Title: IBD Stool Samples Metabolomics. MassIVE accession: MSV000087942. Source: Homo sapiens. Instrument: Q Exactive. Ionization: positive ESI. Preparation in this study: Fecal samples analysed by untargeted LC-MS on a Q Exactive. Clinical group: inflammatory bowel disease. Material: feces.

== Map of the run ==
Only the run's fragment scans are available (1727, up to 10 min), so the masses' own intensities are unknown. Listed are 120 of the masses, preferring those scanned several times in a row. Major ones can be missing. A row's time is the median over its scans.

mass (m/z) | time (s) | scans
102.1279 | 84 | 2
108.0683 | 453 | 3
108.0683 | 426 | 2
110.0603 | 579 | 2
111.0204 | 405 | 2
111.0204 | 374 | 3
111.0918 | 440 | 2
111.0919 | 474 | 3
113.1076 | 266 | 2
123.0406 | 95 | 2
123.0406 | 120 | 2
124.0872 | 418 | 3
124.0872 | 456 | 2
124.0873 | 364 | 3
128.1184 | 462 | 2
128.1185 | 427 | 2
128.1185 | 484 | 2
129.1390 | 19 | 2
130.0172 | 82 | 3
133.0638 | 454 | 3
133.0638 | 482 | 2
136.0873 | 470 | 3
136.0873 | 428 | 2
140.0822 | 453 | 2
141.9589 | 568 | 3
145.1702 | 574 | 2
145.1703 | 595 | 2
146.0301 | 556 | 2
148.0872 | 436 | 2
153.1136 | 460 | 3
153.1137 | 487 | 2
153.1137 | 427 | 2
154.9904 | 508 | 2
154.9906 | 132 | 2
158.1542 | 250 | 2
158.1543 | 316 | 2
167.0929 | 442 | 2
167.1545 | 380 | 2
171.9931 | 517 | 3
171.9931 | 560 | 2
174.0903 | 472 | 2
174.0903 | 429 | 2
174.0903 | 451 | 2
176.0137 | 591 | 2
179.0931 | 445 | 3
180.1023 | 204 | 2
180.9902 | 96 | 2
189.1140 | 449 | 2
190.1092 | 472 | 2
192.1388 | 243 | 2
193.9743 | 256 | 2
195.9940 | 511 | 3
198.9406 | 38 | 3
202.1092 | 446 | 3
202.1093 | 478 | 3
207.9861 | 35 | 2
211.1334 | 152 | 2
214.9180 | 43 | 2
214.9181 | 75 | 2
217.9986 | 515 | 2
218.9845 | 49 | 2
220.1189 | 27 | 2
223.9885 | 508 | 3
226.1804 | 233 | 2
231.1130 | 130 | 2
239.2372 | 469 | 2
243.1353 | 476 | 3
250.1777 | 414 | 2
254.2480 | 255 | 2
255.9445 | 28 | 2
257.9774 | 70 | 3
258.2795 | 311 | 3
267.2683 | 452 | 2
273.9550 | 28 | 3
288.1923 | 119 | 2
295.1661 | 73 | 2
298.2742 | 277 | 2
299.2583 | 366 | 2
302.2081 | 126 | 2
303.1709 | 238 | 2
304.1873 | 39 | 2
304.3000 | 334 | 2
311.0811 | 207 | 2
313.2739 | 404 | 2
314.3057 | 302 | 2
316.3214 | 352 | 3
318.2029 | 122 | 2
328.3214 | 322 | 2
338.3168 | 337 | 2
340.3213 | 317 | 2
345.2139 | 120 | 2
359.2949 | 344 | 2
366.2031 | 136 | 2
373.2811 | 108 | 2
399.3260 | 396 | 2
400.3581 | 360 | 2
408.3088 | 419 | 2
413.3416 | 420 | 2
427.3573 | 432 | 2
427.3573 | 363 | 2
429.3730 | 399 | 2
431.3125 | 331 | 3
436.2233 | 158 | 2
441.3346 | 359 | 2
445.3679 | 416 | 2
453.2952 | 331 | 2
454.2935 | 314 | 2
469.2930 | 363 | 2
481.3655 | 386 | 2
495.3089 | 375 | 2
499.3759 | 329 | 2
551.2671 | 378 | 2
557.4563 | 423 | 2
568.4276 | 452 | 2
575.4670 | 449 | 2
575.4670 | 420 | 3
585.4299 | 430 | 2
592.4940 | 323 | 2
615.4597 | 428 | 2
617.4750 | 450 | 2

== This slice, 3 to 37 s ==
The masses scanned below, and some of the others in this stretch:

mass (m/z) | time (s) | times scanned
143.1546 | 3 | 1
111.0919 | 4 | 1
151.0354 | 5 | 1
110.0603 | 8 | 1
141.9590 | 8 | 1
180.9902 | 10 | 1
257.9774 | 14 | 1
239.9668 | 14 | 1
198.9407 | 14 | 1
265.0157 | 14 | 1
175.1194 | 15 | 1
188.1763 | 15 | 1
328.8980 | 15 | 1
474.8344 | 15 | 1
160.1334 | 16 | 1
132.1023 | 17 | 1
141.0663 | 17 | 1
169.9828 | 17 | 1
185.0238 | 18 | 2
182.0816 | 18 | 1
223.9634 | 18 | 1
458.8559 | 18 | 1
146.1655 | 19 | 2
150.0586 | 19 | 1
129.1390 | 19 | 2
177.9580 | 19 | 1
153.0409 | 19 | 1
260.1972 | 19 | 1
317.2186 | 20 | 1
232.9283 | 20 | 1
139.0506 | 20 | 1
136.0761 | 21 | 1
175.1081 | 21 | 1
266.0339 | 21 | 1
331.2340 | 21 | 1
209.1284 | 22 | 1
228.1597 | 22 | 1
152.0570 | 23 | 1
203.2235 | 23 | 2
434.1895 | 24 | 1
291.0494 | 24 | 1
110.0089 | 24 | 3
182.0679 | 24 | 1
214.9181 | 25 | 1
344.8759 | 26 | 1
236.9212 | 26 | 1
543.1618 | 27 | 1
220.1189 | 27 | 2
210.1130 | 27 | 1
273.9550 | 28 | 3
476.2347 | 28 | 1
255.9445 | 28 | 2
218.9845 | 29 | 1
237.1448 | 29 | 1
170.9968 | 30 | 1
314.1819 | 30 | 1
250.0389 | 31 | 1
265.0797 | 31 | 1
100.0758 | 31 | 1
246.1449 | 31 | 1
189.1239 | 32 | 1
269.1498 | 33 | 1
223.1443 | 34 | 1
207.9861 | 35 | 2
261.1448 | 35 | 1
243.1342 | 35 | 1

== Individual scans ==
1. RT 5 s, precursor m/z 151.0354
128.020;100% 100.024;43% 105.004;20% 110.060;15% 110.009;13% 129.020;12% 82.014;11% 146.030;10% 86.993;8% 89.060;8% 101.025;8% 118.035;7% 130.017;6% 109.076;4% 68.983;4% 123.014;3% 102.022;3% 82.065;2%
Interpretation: Likely magnesium adduct ion: MgC5H7N2O2+.

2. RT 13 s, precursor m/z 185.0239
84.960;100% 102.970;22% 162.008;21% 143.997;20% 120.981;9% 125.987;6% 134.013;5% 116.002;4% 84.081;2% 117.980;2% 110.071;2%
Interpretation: Likely calcium adduct ion: CaC5H9N2O3+.

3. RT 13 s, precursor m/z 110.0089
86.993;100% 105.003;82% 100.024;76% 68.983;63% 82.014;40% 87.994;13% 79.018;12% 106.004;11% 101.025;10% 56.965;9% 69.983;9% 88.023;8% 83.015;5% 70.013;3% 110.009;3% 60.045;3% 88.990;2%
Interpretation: Likely magnesium adduct ion: MgC3H4NO2+.

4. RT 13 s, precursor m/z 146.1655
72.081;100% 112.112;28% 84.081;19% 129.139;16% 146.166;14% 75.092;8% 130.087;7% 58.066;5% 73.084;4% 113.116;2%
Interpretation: Assigned ions: 129.139 C7H17N2+, 75.092 C3H11N2+, 72.081 C4H10N+, 58.066 C3H8N+. Putatively spermidine (C7H19N3, [M+H]+): C(CN)CNCCCCN

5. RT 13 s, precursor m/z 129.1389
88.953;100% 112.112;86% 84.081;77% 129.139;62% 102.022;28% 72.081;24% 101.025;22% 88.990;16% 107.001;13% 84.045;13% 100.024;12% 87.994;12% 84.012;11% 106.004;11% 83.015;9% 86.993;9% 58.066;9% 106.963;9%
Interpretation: Ion C7H17N2+, likely [M+H]+ of C7H16N2; structure open.

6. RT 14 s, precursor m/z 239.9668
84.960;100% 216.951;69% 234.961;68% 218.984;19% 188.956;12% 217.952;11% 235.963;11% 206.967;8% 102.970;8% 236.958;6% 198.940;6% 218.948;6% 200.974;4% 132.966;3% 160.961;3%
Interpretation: Reads as inorganic or metal-containing ion.

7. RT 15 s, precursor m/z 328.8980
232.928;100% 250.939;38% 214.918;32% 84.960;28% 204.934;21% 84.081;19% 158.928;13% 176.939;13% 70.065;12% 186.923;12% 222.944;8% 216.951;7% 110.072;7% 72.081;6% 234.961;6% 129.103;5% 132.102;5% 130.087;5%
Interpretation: Reads as inorganic or metal-containing ion.

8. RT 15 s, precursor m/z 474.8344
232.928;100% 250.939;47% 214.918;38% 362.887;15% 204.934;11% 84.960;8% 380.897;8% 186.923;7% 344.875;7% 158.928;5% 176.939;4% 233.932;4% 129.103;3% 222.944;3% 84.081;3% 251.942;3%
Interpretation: Reads as inorganic or metal-containing ion.

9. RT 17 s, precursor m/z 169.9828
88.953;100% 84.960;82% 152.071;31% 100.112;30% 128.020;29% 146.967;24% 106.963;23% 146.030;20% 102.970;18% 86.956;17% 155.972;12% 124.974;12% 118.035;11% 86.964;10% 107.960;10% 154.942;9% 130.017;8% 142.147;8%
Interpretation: Not annotated.

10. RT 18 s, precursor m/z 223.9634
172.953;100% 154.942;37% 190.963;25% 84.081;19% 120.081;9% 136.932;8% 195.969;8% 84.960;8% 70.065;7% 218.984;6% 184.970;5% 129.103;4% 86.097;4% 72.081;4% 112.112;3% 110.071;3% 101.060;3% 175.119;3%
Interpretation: Reads as inorganic or metal-containing ion.

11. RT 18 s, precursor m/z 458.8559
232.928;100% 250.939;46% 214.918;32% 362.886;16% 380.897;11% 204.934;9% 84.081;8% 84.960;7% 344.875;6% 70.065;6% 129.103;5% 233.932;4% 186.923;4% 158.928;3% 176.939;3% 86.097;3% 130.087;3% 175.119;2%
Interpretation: Reads as inorganic or metal-containing ion.

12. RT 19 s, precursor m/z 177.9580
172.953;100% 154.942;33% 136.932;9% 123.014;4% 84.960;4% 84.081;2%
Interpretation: Reads as inorganic or metal-containing ion.

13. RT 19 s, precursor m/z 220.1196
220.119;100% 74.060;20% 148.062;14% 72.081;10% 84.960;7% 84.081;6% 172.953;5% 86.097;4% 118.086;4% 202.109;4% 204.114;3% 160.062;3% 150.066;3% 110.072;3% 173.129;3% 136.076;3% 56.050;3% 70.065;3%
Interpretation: Best ion formula, uncertain: C10H14N5O+.
Candidates for C10H13N5O [M+H]+, with the chance of each:
- Zeatin, CC(=CCNc1nc[nH]c2ncnc1-2)CO: 0.26
- other: 0.74

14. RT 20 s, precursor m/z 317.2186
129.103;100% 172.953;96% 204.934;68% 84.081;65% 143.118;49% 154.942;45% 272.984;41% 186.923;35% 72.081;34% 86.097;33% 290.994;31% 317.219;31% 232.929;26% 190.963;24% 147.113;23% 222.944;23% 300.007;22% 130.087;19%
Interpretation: Fragment formulas: 147.113 C6H15N2O2+, 143.118 C7H15N2O+, 129.103 C6H13N2O+, 86.097 C5H12N+, 84.081 C5H10N+, 72.081 C4H10N+. Ion C14H29N4O4+, likely [M+H]+ of C14H28N4O4; structure open.

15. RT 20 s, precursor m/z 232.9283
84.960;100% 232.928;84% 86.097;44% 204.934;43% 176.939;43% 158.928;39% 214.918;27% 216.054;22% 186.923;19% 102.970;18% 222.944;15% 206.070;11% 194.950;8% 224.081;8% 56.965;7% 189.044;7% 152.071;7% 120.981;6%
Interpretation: Reads as inorganic or metal-containing ion.

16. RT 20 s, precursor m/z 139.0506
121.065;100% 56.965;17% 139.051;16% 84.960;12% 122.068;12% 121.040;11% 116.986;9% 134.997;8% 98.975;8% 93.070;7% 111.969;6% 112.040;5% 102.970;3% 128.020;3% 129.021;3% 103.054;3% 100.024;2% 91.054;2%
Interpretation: Composition C6H7N2O2+; not identified further. This scan alone may not settle the call. Some main peaks are unassigned, so the spectrum may be mixed.

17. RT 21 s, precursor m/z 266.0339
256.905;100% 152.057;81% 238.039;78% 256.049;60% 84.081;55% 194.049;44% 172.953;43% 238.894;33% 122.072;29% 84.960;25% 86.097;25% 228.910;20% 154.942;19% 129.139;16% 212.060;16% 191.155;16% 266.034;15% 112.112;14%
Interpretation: Neutral losses: CO to 238.039. Low-mass fragments fit 122.072 C6H8N3+, 84.081 C5H10N+.

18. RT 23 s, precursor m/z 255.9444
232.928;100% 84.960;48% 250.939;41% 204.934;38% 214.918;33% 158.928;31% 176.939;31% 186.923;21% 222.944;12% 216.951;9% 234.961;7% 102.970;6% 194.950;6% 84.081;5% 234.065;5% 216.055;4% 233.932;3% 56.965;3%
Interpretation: Reads as inorganic or metal-containing ion.

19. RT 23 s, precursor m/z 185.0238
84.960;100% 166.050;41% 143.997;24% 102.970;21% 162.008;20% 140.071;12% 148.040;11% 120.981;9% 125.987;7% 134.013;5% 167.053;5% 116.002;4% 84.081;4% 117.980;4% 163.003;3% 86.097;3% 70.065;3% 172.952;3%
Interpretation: Likely calcium adduct ion: CaC5H9N2O3+.

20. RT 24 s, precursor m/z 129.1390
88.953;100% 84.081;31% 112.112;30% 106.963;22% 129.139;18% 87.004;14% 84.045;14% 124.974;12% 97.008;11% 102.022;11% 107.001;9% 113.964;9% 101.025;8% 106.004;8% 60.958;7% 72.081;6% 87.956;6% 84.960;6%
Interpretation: Ion C7H17N2+, likely [M+H]+ of C7H16N2; structure open. Some main peaks are unassigned, so the spectrum may be mixed.

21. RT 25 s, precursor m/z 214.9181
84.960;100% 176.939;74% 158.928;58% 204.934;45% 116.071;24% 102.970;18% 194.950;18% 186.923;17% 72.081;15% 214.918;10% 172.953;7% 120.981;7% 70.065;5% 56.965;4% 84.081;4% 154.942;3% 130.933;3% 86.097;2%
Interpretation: Reads as inorganic or metal-containing ion.

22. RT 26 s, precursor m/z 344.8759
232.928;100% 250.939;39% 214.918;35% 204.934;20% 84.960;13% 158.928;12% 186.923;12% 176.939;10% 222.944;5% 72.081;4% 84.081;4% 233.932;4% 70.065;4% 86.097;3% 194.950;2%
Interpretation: Reads as inorganic or metal-containing ion.

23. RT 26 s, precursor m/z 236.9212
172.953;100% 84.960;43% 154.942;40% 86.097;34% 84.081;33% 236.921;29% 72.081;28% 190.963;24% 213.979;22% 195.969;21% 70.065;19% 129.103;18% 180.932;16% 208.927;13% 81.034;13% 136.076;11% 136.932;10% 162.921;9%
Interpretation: Neutral losses: CO to 208.927.

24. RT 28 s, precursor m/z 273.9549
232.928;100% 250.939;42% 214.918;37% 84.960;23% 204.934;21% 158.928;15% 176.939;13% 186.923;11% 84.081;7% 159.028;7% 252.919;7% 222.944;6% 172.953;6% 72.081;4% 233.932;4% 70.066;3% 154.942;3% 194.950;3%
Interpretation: Reads as inorganic or metal-containing ion.

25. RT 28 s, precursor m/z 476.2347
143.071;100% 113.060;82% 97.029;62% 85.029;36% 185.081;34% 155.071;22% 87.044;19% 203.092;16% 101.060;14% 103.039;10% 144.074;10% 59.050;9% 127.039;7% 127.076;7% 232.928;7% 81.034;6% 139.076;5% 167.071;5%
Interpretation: Ion C18H38NO13+, likely [M+NH4]+ of C18H34O13; structure open.

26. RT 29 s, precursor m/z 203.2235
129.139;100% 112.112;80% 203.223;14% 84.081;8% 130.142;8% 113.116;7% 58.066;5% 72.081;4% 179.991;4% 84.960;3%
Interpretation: Ion C10H27N4+, likely [M+H]+ of C10H26N4; structure open.

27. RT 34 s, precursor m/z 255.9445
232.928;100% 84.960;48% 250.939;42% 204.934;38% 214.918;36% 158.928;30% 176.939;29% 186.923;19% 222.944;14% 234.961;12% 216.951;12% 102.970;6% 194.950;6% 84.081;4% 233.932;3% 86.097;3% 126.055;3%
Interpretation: Reads as inorganic or metal-containing ion.

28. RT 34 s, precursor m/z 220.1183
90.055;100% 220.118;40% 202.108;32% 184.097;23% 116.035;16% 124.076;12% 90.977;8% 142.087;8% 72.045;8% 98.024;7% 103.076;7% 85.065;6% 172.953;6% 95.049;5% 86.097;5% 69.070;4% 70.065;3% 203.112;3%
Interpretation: C9H17NO5, seen as [M+H]+. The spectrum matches pantothenic acid, CC(C)(CO)C(O)C(=O)NCCC(=O)O (MSI level 2).

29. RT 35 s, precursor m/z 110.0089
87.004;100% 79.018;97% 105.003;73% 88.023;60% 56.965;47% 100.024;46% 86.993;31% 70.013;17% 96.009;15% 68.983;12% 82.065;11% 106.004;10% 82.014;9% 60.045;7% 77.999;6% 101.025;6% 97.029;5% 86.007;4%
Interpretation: Likely magnesium adduct ion: MgC3H4NO2+.

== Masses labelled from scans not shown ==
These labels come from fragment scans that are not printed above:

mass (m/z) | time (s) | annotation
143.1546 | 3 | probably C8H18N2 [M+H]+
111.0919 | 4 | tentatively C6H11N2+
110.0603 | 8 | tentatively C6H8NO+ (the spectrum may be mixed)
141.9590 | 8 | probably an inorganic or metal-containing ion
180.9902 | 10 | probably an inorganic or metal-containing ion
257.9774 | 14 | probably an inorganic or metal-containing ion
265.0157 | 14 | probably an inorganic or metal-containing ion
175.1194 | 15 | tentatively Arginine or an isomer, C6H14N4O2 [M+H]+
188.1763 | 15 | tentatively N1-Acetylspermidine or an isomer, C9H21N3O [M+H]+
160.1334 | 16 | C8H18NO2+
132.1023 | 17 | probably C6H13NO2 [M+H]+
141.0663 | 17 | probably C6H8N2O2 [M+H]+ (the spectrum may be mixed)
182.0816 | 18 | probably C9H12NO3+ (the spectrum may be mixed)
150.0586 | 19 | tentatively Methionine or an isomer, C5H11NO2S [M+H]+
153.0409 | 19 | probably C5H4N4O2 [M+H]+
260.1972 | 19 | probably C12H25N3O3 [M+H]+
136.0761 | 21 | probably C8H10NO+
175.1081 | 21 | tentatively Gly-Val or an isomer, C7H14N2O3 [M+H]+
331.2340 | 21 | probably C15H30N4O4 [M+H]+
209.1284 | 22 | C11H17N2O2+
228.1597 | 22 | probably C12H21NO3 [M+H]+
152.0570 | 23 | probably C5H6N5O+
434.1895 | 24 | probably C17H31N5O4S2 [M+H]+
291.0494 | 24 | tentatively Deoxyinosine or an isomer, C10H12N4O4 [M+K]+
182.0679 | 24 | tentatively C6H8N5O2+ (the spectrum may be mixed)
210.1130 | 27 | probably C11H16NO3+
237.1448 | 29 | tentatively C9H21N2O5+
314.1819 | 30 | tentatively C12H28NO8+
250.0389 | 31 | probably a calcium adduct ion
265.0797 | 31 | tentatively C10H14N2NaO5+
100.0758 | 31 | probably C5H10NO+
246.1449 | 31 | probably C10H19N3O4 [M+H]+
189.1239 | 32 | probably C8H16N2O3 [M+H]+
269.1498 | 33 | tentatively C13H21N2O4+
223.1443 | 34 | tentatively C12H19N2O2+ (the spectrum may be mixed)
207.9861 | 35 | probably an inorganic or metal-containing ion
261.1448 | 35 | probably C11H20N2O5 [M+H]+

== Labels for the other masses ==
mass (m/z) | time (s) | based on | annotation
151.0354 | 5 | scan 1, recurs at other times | probably a magnesium adduct ion (perhaps background, or a peak's tail)
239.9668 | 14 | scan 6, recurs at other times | probably an inorganic or metal-containing ion (perhaps background, or a peak's tail)
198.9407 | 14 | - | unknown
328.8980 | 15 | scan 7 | probably an inorganic or metal-containing ion
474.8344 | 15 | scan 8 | probably an inorganic or metal-containing ion
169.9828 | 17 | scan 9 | unknown
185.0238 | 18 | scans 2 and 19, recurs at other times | probably a calcium adduct ion (perhaps background, or a peak's tail)
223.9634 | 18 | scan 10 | probably an inorganic or metal-containing ion
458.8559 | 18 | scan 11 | probably an inorganic or metal-containing ion
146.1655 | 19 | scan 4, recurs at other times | putatively spermidine, C7H19N3 [M+H]+ (perhaps background, or a peak's tail)
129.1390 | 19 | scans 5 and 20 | probably C7H16N2 [M+H]+
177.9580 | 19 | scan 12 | probably an inorganic or metal-containing ion
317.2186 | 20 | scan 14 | probably C14H28N4O4 [M+H]+
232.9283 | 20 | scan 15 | probably an inorganic or metal-containing ion
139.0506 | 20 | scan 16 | probably C6H7N2O2+ (the spectrum may be mixed)
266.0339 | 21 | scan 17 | unknown
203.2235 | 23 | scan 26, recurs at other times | probably C10H26N4 [M+H]+ (perhaps background, or a peak's tail)
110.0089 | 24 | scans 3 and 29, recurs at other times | probably a magnesium adduct ion (perhaps background, or a peak's tail)
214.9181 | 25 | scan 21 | probably an inorganic or metal-containing ion
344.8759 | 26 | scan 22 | probably an inorganic or metal-containing ion
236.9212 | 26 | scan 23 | unknown
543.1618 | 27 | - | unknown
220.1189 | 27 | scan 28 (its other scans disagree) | putatively pantothenic acid, C9H17NO5 [M+H]+
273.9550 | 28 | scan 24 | probably an inorganic or metal-containing ion
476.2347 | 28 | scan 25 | probably C18H34O13 [M+NH4]+
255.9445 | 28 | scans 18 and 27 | probably an inorganic or metal-containing ion
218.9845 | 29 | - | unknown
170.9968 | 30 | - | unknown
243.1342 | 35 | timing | probably [M+H-H2O]+ of the molecule that gives 261.1448 (C11H20N2O5)

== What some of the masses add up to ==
- At 35 s, 2 masses probably come from one molecule, C11H20N2O5: 261.1448 [M+H]+ and 243.1342 [M+H-H2O]+.